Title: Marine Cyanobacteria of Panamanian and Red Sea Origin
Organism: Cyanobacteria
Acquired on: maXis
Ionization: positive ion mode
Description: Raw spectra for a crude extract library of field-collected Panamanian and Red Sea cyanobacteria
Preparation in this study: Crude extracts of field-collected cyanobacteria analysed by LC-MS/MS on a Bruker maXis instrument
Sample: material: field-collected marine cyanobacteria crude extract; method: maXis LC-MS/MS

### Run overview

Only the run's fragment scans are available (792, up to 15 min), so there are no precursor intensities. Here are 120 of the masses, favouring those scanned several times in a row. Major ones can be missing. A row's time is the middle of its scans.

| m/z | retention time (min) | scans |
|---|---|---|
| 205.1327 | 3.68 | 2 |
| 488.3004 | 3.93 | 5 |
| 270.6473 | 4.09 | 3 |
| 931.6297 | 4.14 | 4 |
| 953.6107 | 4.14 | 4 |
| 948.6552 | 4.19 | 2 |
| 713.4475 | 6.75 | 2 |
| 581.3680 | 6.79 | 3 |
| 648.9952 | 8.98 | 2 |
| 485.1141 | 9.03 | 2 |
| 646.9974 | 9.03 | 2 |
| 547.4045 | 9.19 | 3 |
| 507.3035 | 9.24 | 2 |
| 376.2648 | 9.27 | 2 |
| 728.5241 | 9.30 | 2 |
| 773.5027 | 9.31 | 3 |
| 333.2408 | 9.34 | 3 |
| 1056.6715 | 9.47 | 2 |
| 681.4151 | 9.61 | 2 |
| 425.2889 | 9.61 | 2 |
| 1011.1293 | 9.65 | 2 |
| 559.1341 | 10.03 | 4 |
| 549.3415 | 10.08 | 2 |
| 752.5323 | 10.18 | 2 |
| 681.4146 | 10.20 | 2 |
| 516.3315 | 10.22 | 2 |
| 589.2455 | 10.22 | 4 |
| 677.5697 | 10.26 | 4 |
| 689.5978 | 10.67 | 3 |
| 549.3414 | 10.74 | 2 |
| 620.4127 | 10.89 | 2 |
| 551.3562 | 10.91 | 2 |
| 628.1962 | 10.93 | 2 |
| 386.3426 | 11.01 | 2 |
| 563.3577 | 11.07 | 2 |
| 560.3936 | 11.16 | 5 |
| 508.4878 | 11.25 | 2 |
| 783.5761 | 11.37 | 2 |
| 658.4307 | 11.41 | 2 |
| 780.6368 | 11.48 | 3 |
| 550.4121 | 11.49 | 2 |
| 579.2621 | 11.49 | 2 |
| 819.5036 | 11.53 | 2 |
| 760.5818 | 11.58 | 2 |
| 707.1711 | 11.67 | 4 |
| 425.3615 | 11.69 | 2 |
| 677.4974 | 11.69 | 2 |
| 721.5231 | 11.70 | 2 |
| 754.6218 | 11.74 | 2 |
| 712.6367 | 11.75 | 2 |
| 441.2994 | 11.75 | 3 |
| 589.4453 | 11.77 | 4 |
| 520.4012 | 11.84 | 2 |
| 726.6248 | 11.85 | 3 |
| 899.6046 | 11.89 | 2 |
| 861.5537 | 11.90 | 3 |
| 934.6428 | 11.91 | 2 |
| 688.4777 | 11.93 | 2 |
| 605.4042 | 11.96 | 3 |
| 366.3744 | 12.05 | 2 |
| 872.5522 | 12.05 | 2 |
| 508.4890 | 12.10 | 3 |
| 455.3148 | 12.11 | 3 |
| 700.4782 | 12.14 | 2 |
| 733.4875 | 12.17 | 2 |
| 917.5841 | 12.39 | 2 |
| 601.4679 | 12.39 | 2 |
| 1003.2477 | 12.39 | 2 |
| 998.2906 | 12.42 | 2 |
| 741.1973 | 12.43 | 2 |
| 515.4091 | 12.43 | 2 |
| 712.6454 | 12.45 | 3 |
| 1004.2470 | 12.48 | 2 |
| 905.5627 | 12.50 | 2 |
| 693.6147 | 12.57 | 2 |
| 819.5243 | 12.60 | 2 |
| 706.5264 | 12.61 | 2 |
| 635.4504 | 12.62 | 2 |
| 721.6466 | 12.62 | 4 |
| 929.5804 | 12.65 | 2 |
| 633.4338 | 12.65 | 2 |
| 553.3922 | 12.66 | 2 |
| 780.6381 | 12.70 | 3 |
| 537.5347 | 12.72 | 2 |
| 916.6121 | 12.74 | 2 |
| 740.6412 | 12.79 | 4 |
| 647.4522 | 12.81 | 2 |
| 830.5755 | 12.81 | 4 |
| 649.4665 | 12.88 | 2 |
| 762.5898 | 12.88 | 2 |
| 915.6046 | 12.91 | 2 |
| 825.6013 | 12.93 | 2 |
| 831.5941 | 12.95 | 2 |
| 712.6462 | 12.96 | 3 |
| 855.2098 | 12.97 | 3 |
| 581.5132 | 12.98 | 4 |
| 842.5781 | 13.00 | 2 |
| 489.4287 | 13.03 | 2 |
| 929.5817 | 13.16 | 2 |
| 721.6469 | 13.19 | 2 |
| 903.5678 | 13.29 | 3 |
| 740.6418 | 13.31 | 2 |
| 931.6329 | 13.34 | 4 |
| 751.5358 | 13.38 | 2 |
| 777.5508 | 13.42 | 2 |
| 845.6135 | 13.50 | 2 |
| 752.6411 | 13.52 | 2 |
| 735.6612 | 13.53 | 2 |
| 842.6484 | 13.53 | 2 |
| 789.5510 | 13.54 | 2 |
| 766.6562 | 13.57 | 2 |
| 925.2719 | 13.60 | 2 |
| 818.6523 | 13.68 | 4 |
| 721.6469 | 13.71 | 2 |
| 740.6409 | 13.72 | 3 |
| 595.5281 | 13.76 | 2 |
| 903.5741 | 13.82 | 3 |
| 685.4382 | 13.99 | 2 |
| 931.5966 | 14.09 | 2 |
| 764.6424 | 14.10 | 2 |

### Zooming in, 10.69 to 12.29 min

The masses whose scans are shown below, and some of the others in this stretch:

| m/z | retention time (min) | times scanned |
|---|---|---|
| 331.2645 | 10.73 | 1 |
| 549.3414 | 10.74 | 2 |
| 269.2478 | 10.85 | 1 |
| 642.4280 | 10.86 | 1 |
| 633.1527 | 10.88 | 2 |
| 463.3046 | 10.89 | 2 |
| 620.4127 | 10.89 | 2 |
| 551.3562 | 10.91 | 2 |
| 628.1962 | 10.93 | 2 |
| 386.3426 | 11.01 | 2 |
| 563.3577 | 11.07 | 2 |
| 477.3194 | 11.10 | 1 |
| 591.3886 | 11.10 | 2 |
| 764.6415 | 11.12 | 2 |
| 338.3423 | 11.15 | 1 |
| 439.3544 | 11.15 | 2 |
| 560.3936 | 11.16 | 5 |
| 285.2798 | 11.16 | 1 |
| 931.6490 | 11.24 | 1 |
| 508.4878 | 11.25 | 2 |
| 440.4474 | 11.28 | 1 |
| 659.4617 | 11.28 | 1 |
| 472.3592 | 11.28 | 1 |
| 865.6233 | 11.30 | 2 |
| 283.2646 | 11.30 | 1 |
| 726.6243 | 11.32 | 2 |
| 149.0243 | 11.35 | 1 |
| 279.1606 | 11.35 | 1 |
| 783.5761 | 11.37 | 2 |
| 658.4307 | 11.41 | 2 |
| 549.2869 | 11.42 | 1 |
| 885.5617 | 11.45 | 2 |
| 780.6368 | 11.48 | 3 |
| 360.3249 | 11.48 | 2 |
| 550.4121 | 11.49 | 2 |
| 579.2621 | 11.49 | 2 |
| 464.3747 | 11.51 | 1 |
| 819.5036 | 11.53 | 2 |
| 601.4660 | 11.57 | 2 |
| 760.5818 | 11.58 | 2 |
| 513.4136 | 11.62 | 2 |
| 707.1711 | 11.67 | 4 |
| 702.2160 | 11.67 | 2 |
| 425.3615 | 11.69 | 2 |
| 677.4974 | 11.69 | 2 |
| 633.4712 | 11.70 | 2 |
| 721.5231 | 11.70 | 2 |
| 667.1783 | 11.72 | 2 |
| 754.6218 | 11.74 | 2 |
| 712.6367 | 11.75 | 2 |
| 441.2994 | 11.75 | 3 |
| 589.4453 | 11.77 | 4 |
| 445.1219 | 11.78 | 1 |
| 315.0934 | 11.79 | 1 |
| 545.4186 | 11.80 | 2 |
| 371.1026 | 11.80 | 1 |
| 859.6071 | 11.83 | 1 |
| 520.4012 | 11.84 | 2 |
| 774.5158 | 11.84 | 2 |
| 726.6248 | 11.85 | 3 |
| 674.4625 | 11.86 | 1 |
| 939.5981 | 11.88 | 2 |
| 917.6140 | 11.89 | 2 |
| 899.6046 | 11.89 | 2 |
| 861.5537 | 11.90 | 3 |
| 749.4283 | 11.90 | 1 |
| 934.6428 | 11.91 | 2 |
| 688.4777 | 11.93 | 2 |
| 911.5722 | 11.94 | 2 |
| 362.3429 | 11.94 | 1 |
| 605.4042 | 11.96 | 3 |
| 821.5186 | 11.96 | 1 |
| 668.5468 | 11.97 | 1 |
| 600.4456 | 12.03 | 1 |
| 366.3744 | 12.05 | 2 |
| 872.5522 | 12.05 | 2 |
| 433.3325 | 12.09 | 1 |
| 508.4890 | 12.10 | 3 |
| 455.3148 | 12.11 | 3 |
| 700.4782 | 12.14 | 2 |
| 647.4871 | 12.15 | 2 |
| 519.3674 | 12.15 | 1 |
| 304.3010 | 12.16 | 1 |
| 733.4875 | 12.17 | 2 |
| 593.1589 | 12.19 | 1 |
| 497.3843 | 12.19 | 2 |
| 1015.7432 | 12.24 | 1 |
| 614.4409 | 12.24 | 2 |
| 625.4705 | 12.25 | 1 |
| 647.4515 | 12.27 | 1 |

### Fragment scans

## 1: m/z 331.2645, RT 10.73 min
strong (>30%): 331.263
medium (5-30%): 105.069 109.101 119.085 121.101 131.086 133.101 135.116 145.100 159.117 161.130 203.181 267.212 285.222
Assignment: A weak lead: FA 20:5 ethyl ester, C22H34O2, [M+H]+.
Peak assignments:
m/z 105.069 C8H9+
m/z 109.101 C8H13+
m/z 119.085 C9H11+
m/z 121.101 C9H13+
m/z 131.086 C10H11+
m/z 133.101 C10H13+
m/z 135.116 C10H15+
m/z 145.100 C11H13+
m/z 159.117 C12H15+
m/z 203.181 C15H23+
m/z 267.212 C20H27+
m/z 285.222 C20H29O+ loss of C2H6O
m/z 331.263 C22H35O2+ precursor

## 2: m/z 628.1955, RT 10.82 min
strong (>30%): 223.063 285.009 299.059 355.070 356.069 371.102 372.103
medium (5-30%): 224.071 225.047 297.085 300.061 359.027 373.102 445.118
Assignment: Reads as siloxane background ion.

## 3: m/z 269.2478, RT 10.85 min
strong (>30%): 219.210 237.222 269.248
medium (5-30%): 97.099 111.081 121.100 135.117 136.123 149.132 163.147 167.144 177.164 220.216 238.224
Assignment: Composition C17H33O2+; not identified further. Class: Fatty Acyls.
Peak assignments:
m/z 97.099 C7H13+
m/z 111.081 C7H11O+
m/z 121.100 C9H13+
m/z 135.117 C10H15+
m/z 167.144 C11H19O+
m/z 219.210 C16H27+
m/z 237.222 C16H29O+ loss of CH4O
m/z 269.248 C17H33O2+ precursor

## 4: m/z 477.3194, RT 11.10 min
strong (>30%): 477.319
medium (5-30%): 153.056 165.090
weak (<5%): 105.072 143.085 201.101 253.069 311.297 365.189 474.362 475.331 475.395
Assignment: C26H46NaO6+; most likely C26H46O6 as [M+Na]+. No structure assigned. A better scan would help confirm this.
Peak assignments:
m/z 105.072 C8H9+
m/z 153.056 C8H9O3+
m/z 311.297 C20H39O2+
m/z 477.319 C26H46NaO6+ precursor

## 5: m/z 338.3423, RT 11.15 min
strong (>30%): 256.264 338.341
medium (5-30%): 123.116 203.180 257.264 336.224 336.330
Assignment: [M+H]+ of C22H43NO; a weak lead is N-cyclohexylhexadecanamide, CCCCCCCCCCCCCCCC(=O)NC1CCCCC1 or something close to it.
Peak assignments:
m/z 123.116 C9H15+
m/z 256.264 C16H34NO+ loss of C6H10
m/z 338.341 C22H44NO+ precursor

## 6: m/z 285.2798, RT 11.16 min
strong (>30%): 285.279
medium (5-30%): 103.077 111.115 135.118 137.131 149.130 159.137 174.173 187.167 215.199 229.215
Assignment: Ion formula probably C18H37O2+.
Structure candidates for C18H36O2 [M+H]+, most likely first:
12,15-dimethylhexadecanoic acid, CC(C)CCC(C)CCCCCCCCCCC(=O)O 12%
Butyl myristate, CCCCCCCCCCCCCC(=O)OCCCC 5%
other 83%
Peak assignments:
m/z 103.077 C5H11O2+
m/z 135.118 C10H15+
m/z 137.131 C10H17+
m/z 159.137 C9H19O2+
m/z 215.199 C13H27O2+ loss of C5H10
m/z 229.215 C14H29O2+ loss of C4H8
m/z 285.279 C18H37O2+ precursor

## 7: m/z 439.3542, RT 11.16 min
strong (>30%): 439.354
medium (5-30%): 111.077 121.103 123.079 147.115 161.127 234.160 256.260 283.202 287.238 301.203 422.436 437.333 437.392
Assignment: Ion formula probably C30H47O2+. A better scan would help confirm this.

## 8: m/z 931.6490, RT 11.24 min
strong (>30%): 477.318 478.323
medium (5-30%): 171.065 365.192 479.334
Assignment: C52H92NaO12+; most likely C26H46O6 as [2M+Na]+. No structure assigned. Another ion of the same compound would help confirm this.

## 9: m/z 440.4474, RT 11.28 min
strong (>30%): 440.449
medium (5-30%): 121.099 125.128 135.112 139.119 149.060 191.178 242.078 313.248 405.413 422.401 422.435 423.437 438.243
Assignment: Ion formula probably C28H58NO2+.

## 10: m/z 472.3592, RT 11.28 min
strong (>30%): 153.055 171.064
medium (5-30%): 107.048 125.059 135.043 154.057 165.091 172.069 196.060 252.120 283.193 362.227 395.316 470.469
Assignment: C26H50NO6+; most likely C26H46O6 as [M+NH4]+. No structure assigned.
Peak assignments:
m/z 107.048 C7H7O+
m/z 125.059 C7H9O2+
m/z 135.043 C8H7O2+
m/z 153.055 C8H9O3+
m/z 165.091 C10H13O2+
m/z 171.064 C8H11O4+
m/z 196.060 C9H10NO4+
m/z 252.120 C13H18NO4+
m/z 283.193 C16H27O4+
m/z 395.316 C24H43O4+ loss of C2H7NO2

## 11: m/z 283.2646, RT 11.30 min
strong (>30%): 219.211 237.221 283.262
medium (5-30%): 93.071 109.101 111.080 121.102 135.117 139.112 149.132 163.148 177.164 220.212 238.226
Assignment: C18H35O2+; most likely C18H34O2 as [M+H]+. No structure assigned.
Peak assignments:
m/z 93.071 C7H9+
m/z 109.101 C8H13+
m/z 111.080 C7H11O+
m/z 121.102 C9H13+
m/z 135.117 C10H15+
m/z 139.112 C9H15O+
m/z 149.132 C11H17+
m/z 219.211 C16H27+
m/z 237.221 C16H29O+ loss of C2H6O
m/z 283.262 C18H35O2+ precursor

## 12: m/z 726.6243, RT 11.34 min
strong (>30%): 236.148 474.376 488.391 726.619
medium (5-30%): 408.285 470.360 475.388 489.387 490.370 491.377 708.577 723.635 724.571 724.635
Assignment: Ion formula probably C43H84NO7+.
Peak assignments:
m/z 236.148 C10H22NO5+
m/z 474.376 C26H52NO6+
m/z 488.391 C27H54NO6+
m/z 490.370 C26H52NO7+
m/z 726.619 C43H84NO7+ precursor

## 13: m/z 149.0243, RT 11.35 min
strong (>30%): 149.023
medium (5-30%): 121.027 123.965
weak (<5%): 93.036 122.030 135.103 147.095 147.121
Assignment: Composition C8H5O3+; not identified further. Possibly formed in the source.

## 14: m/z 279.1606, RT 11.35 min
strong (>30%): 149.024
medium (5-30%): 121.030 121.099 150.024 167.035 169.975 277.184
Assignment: [M+H]+ of C16H22O4; a weak lead is Dibutyl phthalate, CCCCOC(=O)c1ccccc1C(=O)OCCCC or something close to it. Class: Benzene and substituted derivatives.
Peak assignments:
m/z 121.030 C7H5O2+
m/z 149.024 C8H5O3+
m/z 167.035 C8H7O4+

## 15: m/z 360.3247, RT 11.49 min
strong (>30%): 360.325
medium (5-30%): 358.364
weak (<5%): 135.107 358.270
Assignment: Composition C22H43NNaO+; not identified further. Another ion of the same compound would help confirm this.

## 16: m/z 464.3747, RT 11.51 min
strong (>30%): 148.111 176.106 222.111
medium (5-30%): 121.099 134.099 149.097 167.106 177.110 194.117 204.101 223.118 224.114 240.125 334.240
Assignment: Composition C28H50NO4+; not identified further. Class: Fatty Acyls.
Peak assignments:
m/z 121.099 C9H13+
m/z 148.111 C10H14N+
m/z 149.097 C10H13O+
m/z 167.106 C10H15O2+
m/z 176.106 C11H14NO+
m/z 194.117 C11H16NO2+
m/z 204.101 C12H14NO2+
m/z 222.111 C12H16NO3+
m/z 240.125 C12H18NO4+
m/z 334.240 C20H32NO3+

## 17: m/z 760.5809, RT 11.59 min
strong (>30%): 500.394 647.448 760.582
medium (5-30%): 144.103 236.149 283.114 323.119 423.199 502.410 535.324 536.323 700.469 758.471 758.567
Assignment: Ion formula probably C44H80NaO8+. What was isolated is the M+1 isotope of that ion.

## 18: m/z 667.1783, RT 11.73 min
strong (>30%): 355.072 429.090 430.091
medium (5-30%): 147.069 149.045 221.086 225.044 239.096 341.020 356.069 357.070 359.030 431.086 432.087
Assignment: Reads as siloxane background ion.

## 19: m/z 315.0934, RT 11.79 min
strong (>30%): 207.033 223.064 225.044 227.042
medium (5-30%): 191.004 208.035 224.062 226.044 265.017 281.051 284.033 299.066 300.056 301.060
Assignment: Reads as siloxane background ion.

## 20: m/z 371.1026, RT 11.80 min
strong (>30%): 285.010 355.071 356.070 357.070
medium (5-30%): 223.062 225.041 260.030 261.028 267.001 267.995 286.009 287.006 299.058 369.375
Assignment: Reads as siloxane background ion.

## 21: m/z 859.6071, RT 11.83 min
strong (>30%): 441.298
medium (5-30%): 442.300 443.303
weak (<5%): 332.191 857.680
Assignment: Composition C52H84NaO8+; not identified further.

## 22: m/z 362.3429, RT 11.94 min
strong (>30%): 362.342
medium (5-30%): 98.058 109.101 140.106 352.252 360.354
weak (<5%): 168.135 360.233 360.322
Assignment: Ion formula probably C24H44NO+.

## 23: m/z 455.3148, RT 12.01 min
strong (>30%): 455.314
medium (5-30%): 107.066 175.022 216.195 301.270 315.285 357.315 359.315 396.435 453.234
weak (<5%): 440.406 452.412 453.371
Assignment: Ion formula probably C27H44NaO4+. Another ion of the same compound would help confirm this.

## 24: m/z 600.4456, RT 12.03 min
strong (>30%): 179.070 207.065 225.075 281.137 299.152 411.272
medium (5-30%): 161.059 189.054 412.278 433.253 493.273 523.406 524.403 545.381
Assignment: Ion formula probably C33H62NO8+. Another ion of the same compound would help confirm this.
Peak assignments:
m/z 161.059 C10H9O2+
m/z 179.070 C10H11O3+
m/z 189.054 C11H9O3+
m/z 207.065 C11H11O4+
m/z 225.075 C11H13O5+
m/z 281.137 C15H21O5+
m/z 411.272 C23H39O6+

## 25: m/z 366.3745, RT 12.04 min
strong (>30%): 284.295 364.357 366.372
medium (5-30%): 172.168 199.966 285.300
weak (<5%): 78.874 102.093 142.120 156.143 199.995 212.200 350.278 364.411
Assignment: [M+H]+ of C24H47NO; a weak lead is N-cyclohexyloctadecanamide, CCCCCCCCCCCCCCCCCC(=O)NC1CCCCC1 or something close to it.

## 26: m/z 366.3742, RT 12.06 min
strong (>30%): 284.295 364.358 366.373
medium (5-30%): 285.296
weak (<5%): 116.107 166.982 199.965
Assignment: [M+H]+ of C24H47NO; a weak lead is N-cyclohexyloctadecanamide, CCCCCCCCCCCCCCCCCC(=O)NC1CCCCC1 or something close to it.
Peak assignments:
m/z 116.107 C6H14NO+
m/z 284.295 C18H38NO+ loss of C6H10
m/z 366.373 C24H48NO+ precursor

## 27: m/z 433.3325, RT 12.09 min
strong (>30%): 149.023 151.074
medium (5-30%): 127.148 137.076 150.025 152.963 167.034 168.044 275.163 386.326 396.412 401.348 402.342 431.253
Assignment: Composition C27H45O4+; not identified further.
Structure candidates for C27H44O4 [M+H]+, most likely first:
2-O-decyl 1-O-nonyl benzene-1,2-dicarboxylate, CCCCCCCCCCOC(=O)c1ccccc1C(=O)OCCCCCCCCC 16%
other 84%
Peak assignments:
m/z 127.148 C9H19+
m/z 149.023 C8H5O3+
m/z 151.074 C9H11O2+
m/z 167.034 C8H7O4+
m/z 275.163 C17H23O3+

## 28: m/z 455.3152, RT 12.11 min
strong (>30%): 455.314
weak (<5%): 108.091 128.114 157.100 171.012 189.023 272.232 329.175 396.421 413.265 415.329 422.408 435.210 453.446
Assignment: Ion formula probably C27H44NaO4+. Another ion of the same compound would help confirm this.

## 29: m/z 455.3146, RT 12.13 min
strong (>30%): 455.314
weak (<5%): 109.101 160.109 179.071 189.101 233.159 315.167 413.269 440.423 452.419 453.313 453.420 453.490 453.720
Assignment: Ion formula probably C27H44NaO4+. Another ion of the same compound would help confirm this.

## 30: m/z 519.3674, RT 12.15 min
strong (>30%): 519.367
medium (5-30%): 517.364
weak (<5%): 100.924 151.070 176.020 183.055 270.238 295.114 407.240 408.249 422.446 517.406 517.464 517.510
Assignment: Ion formula probably C29H52NaO6+. A better scan would help confirm this.

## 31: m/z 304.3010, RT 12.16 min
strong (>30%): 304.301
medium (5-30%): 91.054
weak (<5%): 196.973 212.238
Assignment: Ion formula probably C21H38N+.
Peak assignments:
m/z 91.054 C7H7+
m/z 212.238 C14H30N+ loss of C7H8
m/z 304.301 C21H38N+ precursor

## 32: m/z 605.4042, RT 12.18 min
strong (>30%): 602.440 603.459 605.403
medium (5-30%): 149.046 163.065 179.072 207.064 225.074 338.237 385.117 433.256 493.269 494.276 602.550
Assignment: Ion formula probably C33H58NaO8+. A better scan would help confirm this.

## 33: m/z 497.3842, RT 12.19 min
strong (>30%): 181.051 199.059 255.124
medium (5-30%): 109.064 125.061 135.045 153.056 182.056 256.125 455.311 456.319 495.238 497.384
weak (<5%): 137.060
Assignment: C29H53O6+; most likely C29H52O6 as [M+H]+. No structure assigned. A better scan would help confirm this.
Peak assignments:
m/z 109.064 C7H9O+
m/z 125.061 C7H9O2+
m/z 135.045 C8H7O2+
m/z 137.060 C8H9O2+
m/z 153.056 C8H9O3+
m/z 181.051 C9H9O4+
m/z 199.059 C9H11O5+
m/z 255.124 C13H19O5+
m/z 497.384 C29H53O6+ precursor

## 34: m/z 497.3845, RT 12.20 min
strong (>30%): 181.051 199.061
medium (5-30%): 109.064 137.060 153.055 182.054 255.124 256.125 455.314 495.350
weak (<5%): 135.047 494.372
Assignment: C29H53O6+; most likely C29H52O6 as [M+H]+. No structure assigned.
Peak assignments:
m/z 109.064 C7H9O+
m/z 137.060 C8H9O2+
m/z 153.055 C8H9O3+
m/z 181.051 C9H9O4+
m/z 199.061 C9H11O5+
m/z 255.124 C13H19O5+

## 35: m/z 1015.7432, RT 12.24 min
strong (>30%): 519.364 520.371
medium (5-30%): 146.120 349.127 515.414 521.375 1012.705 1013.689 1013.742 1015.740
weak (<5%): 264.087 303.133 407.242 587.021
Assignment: Comes out with scan 33, and the two masses fit one molecule, C29H52O6, as [M+H]+ there and [2M+Na]+ here. So this ion is probably C58H104NaO12+.
Peak assignments:
m/z 515.414 C33H55O4+
m/z 1015.740 C58H104NaO12+ precursor

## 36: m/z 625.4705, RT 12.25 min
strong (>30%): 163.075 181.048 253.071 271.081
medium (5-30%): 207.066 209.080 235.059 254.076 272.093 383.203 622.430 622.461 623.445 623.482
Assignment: Ion formula probably C36H65O8+.
Peak assignments:
m/z 163.075 C10H11O2+
m/z 181.048 C9H9O4+
m/z 207.066 C11H11O4+
m/z 209.080 C11H13O4+
m/z 235.059 C12H11O5+
m/z 253.071 C12H13O6+
m/z 271.081 C12H15O7+
m/z 383.203 C20H31O7+

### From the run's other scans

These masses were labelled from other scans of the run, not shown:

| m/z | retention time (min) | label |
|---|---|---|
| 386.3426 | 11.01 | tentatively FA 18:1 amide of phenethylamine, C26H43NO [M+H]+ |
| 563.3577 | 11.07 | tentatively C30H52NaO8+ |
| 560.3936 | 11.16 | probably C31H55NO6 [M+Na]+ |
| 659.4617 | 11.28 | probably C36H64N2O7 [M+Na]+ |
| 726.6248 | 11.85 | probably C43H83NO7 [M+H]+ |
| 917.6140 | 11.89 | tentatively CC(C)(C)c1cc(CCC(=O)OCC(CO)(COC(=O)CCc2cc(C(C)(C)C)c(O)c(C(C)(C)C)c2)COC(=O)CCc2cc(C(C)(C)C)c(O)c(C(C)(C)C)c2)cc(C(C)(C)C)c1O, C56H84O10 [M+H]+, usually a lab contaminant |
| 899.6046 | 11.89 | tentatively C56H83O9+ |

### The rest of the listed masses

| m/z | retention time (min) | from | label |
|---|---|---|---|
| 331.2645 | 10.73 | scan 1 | tentatively FA 20:5 ethyl ester, C22H34O2 [M+H]+ |
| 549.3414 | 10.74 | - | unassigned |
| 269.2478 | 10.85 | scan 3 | C17H33O2+ |
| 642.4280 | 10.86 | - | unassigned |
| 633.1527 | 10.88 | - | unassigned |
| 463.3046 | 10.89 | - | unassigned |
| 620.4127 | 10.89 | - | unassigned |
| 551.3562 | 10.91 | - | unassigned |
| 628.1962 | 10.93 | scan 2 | probably a siloxane background ion |
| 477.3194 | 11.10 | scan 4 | probably C26H46O6 [M+Na]+ |
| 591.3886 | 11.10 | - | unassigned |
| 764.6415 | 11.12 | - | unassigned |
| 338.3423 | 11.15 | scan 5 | tentatively N-cyclohexylhexadecanamide or an isomer, C22H43NO [M+H]+, usually a lab contaminant |
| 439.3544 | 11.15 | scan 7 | tentatively C30H47O2+ |
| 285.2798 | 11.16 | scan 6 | tentatively C18H37O2+ |
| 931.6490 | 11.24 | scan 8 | probably C26H46O6 [2M+Na]+ |
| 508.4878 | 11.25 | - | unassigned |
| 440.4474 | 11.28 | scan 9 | tentatively C28H58NO2+ |
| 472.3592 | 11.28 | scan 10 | probably C26H46O6 [M+NH4]+ |
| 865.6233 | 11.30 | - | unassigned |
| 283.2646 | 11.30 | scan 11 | probably C18H34O2 [M+H]+ |
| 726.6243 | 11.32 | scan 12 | tentatively C43H84NO7+ |
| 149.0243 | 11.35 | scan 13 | probably C8H5O3+ |
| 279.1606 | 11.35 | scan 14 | tentatively Dibutyl phthalate or an isomer, C16H22O4 [M+H]+, usually a lab contaminant |
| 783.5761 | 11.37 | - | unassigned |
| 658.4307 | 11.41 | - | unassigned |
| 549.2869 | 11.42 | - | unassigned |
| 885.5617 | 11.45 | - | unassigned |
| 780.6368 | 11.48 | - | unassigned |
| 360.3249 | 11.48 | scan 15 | probably C22H43NNaO+ |
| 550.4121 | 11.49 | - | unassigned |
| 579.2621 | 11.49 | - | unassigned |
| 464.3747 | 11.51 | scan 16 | C28H50NO4+ |
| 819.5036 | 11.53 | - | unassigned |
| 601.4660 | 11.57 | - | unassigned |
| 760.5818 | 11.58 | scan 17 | perhaps an isotope peak of C44H80NaO8+ |
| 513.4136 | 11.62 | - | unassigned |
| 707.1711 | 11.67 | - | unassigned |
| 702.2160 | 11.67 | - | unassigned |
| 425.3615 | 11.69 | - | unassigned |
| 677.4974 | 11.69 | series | probably a PEG-type polymer or detergent, one of a series with steps of C2H4O |
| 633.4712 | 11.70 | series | probably a PEG-type polymer or detergent, one of a series with steps of C2H4O |
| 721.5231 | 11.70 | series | probably a PEG-type polymer or detergent, one of a series with steps of C2H4O |
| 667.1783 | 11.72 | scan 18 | probably a siloxane background ion |
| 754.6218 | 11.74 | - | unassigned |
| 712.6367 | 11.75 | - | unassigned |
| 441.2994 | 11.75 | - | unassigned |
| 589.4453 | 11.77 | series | probably a PEG-type polymer or detergent, one of a series with steps of C2H4O |
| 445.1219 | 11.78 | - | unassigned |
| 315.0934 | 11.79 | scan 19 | probably a siloxane background ion |
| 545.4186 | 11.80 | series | probably a PEG-type polymer or detergent, one of a series with steps of C2H4O |
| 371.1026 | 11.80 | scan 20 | probably a siloxane background ion |
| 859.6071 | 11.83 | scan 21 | C52H84NaO8+ |
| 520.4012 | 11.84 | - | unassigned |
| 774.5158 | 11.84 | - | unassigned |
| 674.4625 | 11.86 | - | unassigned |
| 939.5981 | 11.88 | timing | probably [M+Na]+ of the molecule that gives 917.6140 (C56H84O10), usually a lab contaminant |
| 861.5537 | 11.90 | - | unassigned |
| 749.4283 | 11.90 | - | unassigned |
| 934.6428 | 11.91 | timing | probably [M+NH4]+ of the molecule that gives 917.6140 (C56H84O10), usually a lab contaminant |
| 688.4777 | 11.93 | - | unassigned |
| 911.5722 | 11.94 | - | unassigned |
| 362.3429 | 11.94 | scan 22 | tentatively C24H44NO+ |
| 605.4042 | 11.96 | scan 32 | tentatively C33H58NaO8+ |
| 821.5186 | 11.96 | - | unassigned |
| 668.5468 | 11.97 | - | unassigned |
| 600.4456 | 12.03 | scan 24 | tentatively C33H62NO8+ |
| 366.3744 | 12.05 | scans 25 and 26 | tentatively N-cyclohexyloctadecanamide or an isomer, C24H47NO [M+H]+, usually a lab contaminant |
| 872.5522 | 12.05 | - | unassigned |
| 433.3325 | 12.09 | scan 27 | C27H45O4+ |
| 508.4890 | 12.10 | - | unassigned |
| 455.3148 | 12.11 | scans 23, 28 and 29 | tentatively C27H44NaO4+ |
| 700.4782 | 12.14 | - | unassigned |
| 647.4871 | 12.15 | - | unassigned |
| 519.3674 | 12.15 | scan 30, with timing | probably [M+Na]+ of the molecule that gives 497.3843 (C29H52O6) |
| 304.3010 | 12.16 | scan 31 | tentatively C21H38N+ |
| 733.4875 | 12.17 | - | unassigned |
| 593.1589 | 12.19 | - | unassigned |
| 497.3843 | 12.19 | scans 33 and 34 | probably C29H52O6 [M+H]+ |
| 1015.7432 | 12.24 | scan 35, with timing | probably [2M+Na]+ of the molecule that gives 497.3843 (C29H52O6) |
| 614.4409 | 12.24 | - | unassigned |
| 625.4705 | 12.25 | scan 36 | tentatively C36H65O8+ |
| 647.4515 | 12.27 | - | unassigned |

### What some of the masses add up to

- At 11.89 min, 3 masses probably come from one molecule, tentatively CC(C)(C)c1cc(CCC(=O)OCC(CO)(COC(=O)CCc2cc(C(C)(C)C)c(O)c(C(C)(C)C)c2)COC(=O)CCc2cc(C(C)(C)C)c(O)c(C(C)(C)C)c2)cc(C(C)(C)C)c1O (C56H84O10), usually a lab contaminant: 917.6140 [M+H]+, 939.5981 [M+Na]+ and 934.6428 [M+NH4]+.
- At 12.19 min, 3 masses probably come from one molecule, C29H52O6: 497.3843 [M+H]+, 519.3674 [M+Na]+ and 1015.7432 [2M+Na]+.